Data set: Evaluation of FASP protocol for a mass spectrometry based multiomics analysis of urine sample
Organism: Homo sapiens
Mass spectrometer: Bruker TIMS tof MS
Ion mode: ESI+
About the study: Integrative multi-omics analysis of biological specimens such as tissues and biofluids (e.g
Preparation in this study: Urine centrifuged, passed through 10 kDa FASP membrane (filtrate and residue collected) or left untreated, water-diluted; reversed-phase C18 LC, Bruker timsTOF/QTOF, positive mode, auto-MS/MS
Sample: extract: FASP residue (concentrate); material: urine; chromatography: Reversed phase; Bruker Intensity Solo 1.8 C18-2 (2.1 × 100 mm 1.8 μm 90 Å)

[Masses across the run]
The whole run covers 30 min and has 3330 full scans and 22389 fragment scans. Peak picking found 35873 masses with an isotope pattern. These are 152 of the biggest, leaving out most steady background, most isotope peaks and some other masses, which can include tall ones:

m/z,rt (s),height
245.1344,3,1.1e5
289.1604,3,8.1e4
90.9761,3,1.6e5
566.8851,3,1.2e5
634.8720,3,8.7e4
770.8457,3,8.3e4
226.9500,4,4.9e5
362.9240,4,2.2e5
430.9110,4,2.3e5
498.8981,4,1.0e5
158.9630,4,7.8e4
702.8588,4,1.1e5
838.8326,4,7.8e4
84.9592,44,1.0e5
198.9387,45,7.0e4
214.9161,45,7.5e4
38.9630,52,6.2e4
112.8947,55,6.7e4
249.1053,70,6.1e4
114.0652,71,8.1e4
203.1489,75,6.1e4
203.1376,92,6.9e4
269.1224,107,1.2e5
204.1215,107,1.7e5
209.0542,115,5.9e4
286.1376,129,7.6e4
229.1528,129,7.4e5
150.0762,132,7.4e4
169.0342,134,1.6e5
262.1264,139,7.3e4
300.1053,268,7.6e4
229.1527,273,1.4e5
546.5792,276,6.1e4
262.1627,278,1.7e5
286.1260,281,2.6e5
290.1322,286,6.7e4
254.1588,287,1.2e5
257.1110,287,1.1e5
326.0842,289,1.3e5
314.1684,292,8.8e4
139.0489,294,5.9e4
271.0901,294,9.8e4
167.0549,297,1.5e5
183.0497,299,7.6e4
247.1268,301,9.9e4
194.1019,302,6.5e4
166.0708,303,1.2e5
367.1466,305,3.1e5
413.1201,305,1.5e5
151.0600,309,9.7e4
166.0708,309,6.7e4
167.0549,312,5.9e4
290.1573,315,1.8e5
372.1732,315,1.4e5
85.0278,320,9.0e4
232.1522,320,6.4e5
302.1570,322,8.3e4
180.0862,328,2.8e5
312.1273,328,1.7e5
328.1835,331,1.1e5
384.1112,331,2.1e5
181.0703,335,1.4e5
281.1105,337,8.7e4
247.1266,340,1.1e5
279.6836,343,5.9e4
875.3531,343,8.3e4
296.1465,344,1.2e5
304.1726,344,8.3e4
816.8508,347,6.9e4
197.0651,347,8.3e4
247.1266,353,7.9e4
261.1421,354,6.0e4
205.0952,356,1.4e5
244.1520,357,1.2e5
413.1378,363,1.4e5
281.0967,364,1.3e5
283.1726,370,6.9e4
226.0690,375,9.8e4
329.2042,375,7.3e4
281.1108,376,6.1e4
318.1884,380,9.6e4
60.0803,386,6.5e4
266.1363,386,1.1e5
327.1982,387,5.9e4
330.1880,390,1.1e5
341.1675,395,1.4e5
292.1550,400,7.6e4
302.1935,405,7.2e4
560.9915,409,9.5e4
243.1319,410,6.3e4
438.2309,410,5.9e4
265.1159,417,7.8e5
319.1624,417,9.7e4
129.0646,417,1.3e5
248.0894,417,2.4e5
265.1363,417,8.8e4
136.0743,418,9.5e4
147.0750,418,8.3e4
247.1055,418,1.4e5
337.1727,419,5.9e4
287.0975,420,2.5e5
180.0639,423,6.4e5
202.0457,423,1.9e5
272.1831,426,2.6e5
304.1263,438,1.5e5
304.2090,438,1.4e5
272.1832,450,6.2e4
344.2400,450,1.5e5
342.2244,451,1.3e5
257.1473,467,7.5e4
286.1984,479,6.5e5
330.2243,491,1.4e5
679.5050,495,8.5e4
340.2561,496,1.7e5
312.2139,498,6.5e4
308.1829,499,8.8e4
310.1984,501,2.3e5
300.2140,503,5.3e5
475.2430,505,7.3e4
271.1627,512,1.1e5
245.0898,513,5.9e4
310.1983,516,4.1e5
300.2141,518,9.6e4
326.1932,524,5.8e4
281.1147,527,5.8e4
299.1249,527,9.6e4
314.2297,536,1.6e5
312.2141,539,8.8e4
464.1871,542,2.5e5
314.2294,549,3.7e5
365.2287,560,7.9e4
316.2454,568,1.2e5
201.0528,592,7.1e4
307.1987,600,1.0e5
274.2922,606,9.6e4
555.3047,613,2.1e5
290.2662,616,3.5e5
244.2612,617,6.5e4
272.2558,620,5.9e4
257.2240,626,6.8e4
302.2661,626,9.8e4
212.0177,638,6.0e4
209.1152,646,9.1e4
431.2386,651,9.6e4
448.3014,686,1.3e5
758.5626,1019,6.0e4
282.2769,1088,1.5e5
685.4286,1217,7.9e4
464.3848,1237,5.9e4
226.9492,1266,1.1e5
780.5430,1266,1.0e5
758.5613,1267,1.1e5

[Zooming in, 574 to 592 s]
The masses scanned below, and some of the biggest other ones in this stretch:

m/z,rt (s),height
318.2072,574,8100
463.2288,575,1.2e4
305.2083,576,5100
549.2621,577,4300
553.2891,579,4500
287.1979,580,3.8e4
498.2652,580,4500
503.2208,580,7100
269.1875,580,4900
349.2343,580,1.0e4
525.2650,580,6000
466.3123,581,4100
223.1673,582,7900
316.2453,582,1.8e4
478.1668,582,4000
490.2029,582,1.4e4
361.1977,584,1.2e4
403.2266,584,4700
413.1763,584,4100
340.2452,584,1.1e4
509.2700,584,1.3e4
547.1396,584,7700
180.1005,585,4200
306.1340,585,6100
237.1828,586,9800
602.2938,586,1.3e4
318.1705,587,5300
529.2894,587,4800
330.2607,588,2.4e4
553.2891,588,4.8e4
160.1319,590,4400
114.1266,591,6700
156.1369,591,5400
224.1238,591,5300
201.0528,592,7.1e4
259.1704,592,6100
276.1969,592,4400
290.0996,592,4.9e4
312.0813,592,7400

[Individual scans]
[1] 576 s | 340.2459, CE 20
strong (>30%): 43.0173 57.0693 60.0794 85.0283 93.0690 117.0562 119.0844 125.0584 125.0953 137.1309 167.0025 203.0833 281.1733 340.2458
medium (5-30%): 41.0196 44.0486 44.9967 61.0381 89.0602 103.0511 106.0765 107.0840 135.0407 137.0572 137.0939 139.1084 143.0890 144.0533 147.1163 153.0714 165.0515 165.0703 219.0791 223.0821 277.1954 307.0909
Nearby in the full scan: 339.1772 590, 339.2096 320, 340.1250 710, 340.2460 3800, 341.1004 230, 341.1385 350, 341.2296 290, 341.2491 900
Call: Lipid: CAR 12:2 (C19H33NO4, [M+H]+).
Fragment ions: m/z 340.2458 precursor; m/z 281.1733 C16H25O4+ (loss of C3H9N); m/z 147.1163 C11H15+ (loss of C8H19NO4); m/z 137.1309 C10H17+; m/z 125.0953 C8H13O+; m/z 125.0584 C7H9O2+; m/z 119.0844 C9H11+; m/z 117.0562 C8H7N+•; m/z 107.0840 C8H11+; m/z 106.0765 C8H10+•; m/z 93.0690 C7H9+; m/z 85.0283 C4H5O2+; m/z 60.0794 C3H10N+; m/z 57.0693 C4H9+; m/z 44.9967 CHO2+; m/z 44.0486 C2H6N+; m/z 43.0173 C2H3O+

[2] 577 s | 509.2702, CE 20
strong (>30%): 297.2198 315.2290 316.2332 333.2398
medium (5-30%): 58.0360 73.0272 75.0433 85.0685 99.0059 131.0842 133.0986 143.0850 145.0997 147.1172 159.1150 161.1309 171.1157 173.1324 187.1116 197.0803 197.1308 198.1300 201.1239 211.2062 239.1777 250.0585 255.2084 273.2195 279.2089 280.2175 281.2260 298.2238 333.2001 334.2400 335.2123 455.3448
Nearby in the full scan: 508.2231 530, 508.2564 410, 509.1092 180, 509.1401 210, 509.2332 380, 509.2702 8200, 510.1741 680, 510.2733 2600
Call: Best ion formula, uncertain: C27H41O9+.
Fragment ions: m/z 333.2398 C21H33O3+ (loss of C6H8O6); m/z 315.2290 C21H31O2+ (loss of C6H10O7); m/z 297.2198 C21H29O+; m/z 280.2175 C21H28+•; m/z 279.2089 C21H27+; m/z 273.2195 C19H29O+; m/z 255.2084 C19H27+; m/z 239.1777 C18H23+; m/z 197.1308 C15H17+; m/z 197.0803 C10H13O4+; m/z 171.1157 C13H15+; m/z 161.1309 C12H17+; m/z 159.1150 C12H15+; m/z 145.0997 C11H13+; m/z 143.0850 C11H11+; m/z 131.0842 C10H11+; m/z 75.0433 C3H7O2+; m/z 73.0272 C3H5O2+

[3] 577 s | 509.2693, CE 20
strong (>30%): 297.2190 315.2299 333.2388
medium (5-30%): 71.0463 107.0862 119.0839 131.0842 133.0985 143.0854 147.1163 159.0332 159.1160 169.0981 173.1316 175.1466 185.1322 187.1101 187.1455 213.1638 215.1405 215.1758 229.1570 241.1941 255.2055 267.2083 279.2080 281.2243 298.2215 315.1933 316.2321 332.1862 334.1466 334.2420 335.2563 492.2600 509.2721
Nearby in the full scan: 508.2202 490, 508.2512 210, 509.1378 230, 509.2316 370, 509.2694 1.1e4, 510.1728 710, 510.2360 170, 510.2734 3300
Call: Composition C27H41O9+; not identified further.
Fragment ions: m/z 509.2721 precursor; m/z 335.2563 C21H35O3+ (loss of C6H6O6); m/z 315.2299 C21H31O2+ (loss of C6H10O7); m/z 315.1933 C20H27O3+ (loss of C7H14O6); m/z 297.2190 C21H29O+; m/z 281.2243 C21H29+; m/z 279.2080 C21H27+; m/z 267.2083 C20H27+; m/z 241.1941 C18H25+; m/z 229.1570 C16H21O+; m/z 215.1405 C15H19O+; m/z 187.1101 C13H15O+; m/z 175.1466 C13H19+; m/z 173.1316 C13H17+; m/z 159.1160 C12H15+; m/z 147.1163 C11H15+; m/z 143.0854 C11H11+; m/z 131.0842 C10H11+; m/z 119.0839 C9H11+

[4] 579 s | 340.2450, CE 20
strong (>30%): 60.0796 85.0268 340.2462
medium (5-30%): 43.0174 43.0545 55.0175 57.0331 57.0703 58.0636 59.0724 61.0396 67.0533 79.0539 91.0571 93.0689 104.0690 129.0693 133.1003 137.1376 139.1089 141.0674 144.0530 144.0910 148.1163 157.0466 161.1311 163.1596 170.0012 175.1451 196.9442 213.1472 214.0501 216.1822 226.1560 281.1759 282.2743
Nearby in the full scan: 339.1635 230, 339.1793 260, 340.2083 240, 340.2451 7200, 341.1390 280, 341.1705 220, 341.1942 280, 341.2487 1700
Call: Best ion formula, uncertain: C19H34NO4+.

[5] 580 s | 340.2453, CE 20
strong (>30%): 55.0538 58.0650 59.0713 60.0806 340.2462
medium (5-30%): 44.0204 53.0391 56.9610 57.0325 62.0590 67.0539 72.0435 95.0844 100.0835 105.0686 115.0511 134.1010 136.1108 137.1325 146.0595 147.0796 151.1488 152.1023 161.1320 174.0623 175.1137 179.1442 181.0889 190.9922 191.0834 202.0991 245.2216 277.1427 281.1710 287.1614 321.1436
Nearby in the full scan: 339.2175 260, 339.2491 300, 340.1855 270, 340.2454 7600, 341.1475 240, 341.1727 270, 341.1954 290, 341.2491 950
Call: Best ion formula, uncertain: C19H34NO4+.

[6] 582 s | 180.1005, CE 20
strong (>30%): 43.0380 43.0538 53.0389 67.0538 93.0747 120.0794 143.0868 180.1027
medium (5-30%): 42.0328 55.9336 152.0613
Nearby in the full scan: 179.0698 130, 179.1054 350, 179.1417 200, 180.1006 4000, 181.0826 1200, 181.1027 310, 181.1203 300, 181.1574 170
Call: Mass differences fit C2H4O2 to 120.0794. Low-mass fragments fit 120.0794 C8H10N+, 67.0538 C5H7+, 43.0538 C3H7+. Possible markers: 120.0794 (phenylalanine immonium).

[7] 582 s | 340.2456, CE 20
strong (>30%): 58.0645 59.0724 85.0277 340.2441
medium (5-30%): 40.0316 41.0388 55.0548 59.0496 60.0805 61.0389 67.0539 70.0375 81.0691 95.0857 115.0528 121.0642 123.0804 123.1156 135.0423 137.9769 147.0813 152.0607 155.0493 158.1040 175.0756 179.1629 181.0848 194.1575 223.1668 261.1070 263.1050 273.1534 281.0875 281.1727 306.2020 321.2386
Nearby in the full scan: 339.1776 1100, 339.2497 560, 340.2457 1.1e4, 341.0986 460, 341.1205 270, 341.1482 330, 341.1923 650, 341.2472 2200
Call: Best ion formula, uncertain: C19H34NO4+. A better scan would help confirm this.
Fragment ions: m/z 340.2441 precursor; m/z 281.1727 C16H25O4+ (loss of C3H9N); m/z 223.1668 C14H23O2+ (loss of C5H11NO2); m/z 181.0848 C10H13O3+ (loss of C9H21NO); m/z 135.0423 C8H7O2+; m/z 123.1156 C9H15+; m/z 123.0804 C8H11O+; m/z 121.0642 C8H9O+; m/z 115.0528 C9H7+; m/z 95.0857 C7H11+; m/z 85.0277 C4H5O2+; m/z 81.0691 C6H9+; m/z 67.0539 C5H7+; m/z 60.0805 C3H10N+; m/z 59.0496 C3H7O+; m/z 58.0645 C3H8N+; m/z 55.0548 C4H7+; m/z 41.0388 C3H5+

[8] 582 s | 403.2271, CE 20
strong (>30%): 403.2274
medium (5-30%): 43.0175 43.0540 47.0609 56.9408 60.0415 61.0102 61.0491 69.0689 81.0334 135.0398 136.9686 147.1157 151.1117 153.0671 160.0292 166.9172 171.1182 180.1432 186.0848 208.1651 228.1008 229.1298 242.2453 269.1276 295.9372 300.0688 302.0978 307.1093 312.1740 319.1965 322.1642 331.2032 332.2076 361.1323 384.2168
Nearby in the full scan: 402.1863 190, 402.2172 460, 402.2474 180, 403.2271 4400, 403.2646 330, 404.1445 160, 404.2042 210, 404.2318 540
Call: Low-mass fragments fit 147.1157 C11H15+, 81.0334 C5H5O+, 69.0689 C5H9+, 43.0540 C3H7+, 43.0175 C2H3O+.

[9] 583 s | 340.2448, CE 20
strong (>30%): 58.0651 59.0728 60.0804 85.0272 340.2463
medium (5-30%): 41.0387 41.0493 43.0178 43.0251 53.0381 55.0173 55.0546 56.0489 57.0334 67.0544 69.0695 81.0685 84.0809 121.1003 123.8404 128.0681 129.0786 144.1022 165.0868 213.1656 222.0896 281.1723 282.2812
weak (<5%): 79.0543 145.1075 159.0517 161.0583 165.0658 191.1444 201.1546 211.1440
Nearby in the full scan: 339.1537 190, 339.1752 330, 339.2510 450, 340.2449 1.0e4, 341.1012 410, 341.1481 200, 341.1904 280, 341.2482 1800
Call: Fragments are those of a acylcarnitine. Mass fits CAR 12:2, C19H33NO4, as [M+H]+.
Fragment ions: m/z 340.2463 precursor; m/z 281.1723 C16H25O4+ (loss of C3H9N); m/z 161.0583 C10H9O2+; m/z 121.1003 C9H13+; m/z 85.0272 C4H5O2+; m/z 84.0809 C5H10N+; m/z 81.0685 C6H9+; m/z 79.0543 C6H7+; m/z 69.0695 C5H9+; m/z 67.0544 C5H7+; m/z 60.0804 C3H10N+; m/z 58.0651 C3H8N+; m/z 57.0334 C3H5O+; m/z 56.0489 C3H6N+; m/z 55.0546 C4H7+; m/z 55.0173 C3H3O+; m/z 53.0381 C4H5+; m/z 43.0178 C2H3O+; m/z 41.0387 C3H5+

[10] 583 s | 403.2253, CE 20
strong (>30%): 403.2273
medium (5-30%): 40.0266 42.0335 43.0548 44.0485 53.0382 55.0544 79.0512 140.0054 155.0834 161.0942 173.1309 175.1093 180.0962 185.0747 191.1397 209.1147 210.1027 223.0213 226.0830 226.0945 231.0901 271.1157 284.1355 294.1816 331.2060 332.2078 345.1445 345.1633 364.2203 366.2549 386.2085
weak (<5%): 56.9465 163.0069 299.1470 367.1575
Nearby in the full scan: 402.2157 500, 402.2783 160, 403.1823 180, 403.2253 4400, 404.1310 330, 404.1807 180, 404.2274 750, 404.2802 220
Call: Low-mass fragments fit 173.1309 C13H17+, 53.0382 C4H5+, 42.0335 C2H4N+.

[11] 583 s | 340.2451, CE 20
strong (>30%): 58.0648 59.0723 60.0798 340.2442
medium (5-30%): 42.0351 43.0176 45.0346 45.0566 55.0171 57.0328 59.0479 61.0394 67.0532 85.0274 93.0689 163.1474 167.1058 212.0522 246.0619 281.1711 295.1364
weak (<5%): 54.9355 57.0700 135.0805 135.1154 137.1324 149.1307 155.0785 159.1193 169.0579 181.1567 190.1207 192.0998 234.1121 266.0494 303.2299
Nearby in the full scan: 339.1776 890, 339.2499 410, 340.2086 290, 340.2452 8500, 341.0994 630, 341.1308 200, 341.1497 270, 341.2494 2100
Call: Best ion formula, uncertain: C19H34NO4+.
Fragment ions: m/z 340.2442 precursor; m/z 181.1567 C12H21O+ (loss of C7H13NO3); m/z 167.1058 C10H15O2+ (loss of C9H19NO2); m/z 163.1474 C12H19+ (loss of C7H15NO4); m/z 149.1307 C11H17+ (loss of C8H17NO4); m/z 137.1324 C10H17+; m/z 93.0689 C7H9+; m/z 85.0274 C4H5O2+; m/z 67.0532 C5H7+; m/z 60.0798 C3H10N+; m/z 59.0479 C3H7O+; m/z 58.0648 C3H8N+; m/z 57.0700 C4H9+; m/z 57.0328 C3H5O+; m/z 55.0171 C3H3O+; m/z 43.0176 C2H3O+

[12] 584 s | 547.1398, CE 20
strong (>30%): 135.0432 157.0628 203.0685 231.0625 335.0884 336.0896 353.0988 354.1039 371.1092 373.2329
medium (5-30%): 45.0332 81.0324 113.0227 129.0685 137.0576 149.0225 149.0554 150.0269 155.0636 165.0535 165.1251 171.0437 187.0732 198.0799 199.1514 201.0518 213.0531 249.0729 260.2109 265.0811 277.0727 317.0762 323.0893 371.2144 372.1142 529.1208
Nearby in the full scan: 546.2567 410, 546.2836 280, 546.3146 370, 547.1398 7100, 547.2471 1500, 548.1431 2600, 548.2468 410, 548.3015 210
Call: Best ion formula, uncertain: C26H27O13+.
Fragment ions: m/z 371.1092 C20H19O7+ (loss of C6H8O6); m/z 353.0988 C20H17O6+ (loss of C6H10O7); m/z 335.0884 C20H15O5+; m/z 323.0893 C19H15O5+; m/z 213.0531 C13H9O3+; m/z 203.0685 C12H11O3+; m/z 187.0732 C12H11O2+; m/z 171.0437 C11H7O2+; m/z 165.0535 C9H9O3+; m/z 157.0628 C11H9O+; m/z 149.0225 C8H5O3+; m/z 135.0432 C8H7O2+; m/z 129.0685 C10H9+; m/z 113.0227 C5H5O3+; m/z 81.0324 C5H5O+; m/z 45.0332 C2H5O+

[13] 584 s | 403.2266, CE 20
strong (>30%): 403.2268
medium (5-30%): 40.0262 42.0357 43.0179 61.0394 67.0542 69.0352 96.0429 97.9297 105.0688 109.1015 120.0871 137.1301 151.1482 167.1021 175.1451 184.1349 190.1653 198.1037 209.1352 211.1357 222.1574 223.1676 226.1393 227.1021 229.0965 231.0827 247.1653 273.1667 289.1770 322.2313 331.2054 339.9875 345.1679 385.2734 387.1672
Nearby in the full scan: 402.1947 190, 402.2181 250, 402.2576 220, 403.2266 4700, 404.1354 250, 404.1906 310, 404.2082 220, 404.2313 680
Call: Low-mass fragments fit 105.0688 C8H9+, 67.0542 C5H7+, 43.0179 C2H3O+.

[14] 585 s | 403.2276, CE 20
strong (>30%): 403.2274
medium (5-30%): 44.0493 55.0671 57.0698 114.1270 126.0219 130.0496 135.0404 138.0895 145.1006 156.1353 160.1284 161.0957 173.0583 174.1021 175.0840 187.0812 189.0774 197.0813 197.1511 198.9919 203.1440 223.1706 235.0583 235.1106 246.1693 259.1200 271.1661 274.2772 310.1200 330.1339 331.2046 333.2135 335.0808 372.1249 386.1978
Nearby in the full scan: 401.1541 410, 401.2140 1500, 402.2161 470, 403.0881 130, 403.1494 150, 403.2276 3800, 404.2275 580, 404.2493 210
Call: Low-mass fragments fit 145.1006 C11H13+, 114.1270 C7H16N+, 57.0698 C4H9+, 44.0493 C2H6N+.

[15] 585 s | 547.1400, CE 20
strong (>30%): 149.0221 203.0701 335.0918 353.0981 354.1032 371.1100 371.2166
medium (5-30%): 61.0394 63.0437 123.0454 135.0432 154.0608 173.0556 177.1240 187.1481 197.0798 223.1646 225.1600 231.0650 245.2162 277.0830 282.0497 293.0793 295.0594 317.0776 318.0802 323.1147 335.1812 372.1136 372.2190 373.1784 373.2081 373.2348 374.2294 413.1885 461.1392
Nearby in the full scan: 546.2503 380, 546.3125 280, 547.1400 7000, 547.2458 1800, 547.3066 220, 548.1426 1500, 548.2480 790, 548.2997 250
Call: Best ion formula, uncertain: C26H27O13+.

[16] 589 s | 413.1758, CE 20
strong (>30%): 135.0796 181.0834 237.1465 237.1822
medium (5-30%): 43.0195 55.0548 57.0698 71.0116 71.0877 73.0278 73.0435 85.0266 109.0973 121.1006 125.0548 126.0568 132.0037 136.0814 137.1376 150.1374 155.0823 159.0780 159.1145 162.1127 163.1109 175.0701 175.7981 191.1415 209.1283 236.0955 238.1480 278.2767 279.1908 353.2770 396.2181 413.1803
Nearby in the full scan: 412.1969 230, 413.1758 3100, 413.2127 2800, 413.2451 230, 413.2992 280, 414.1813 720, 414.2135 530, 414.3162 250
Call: Mass differences fit C6H8O6 to 237.1465. Low-mass fragments fit 163.1109 C11H15O+, 135.0796 C9H11O+, 121.1006 C9H13+, 73.0278 C3H5O2+, 57.0698 C4H9+. The spectrum may be mixed.

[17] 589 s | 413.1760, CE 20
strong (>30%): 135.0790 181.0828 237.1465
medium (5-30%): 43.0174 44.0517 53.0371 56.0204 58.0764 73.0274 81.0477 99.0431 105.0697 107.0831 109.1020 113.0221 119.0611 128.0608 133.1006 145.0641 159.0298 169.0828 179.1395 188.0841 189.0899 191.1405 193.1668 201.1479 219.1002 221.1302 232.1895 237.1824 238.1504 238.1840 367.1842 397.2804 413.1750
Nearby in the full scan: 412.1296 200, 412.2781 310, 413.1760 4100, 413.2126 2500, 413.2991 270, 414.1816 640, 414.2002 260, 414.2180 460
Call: Mass differences fit C6H8O6 to 237.1465. Low-mass fragments fit 135.0790 C9H11O+, 133.1006 C10H13+, 113.0221 C5H5O3+, 99.0431 C5H7O2+, 73.0274 C3H5O2+, 43.0174 C2H3O+.

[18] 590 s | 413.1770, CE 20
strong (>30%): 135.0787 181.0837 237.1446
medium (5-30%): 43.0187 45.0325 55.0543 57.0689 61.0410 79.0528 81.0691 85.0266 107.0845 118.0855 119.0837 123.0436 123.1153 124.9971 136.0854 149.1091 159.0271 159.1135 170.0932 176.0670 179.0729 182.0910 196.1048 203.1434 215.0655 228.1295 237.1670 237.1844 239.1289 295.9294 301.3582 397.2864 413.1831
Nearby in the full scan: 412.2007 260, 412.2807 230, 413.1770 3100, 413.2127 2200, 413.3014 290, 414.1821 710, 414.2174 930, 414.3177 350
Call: Low-mass fragments fit 136.0854 C7H10N3+, 123.0436 C7H7O2+, 118.0855 C5H12NO2+, 107.0845 C8H11+, 81.0691 C6H9+, 55.0543 C4H7+. The spectrum may be mixed.

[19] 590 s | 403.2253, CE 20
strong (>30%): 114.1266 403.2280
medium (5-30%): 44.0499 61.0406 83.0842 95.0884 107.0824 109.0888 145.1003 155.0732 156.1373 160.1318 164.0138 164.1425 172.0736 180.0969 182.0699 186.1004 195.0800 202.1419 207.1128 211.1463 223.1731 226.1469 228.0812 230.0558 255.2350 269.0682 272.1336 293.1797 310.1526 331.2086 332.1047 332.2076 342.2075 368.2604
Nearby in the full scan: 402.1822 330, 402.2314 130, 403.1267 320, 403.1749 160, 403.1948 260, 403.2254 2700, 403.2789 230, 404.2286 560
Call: Low-mass fragments fit 164.1425 C11H18N+, 160.1318 C8H18NO2+, 156.1373 C9H18NO+, 145.1003 C11H13+, 114.1266 C7H16N+.

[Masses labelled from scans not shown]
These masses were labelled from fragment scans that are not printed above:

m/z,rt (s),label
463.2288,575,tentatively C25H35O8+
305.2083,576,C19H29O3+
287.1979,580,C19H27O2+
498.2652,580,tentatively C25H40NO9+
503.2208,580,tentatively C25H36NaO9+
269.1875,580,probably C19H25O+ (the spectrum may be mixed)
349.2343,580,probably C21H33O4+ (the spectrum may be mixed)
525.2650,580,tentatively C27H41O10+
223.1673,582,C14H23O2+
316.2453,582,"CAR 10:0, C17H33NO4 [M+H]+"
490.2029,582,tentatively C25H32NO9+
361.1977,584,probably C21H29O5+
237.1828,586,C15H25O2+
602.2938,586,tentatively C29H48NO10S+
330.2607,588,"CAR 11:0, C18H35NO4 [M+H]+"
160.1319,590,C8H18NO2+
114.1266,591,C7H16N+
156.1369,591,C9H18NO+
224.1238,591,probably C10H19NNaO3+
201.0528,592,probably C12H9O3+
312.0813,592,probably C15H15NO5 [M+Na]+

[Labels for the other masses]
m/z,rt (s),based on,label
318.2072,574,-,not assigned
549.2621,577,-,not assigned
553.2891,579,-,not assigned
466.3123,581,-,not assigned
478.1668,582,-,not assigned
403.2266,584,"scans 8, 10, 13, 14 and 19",not assigned
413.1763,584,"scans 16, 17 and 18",not assigned
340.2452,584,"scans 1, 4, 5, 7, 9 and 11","CAR 12:2, C19H33NO4 [M+H]+"
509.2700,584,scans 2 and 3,tentatively C27H41O9+
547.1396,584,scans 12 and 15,tentatively C26H27O13+
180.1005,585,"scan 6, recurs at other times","not assigned (perhaps background, or a peak's tail)"
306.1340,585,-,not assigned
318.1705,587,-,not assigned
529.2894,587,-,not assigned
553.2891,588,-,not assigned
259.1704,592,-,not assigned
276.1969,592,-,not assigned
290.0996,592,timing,probably [M+H]+ of the molecule that gives 312.0813 (C15H15NO5)

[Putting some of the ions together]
- At 592 s, 2 masses probably come from one molecule, C15H15NO5: 312.0813 [M+Na]+ and 290.0996 [M+H]+.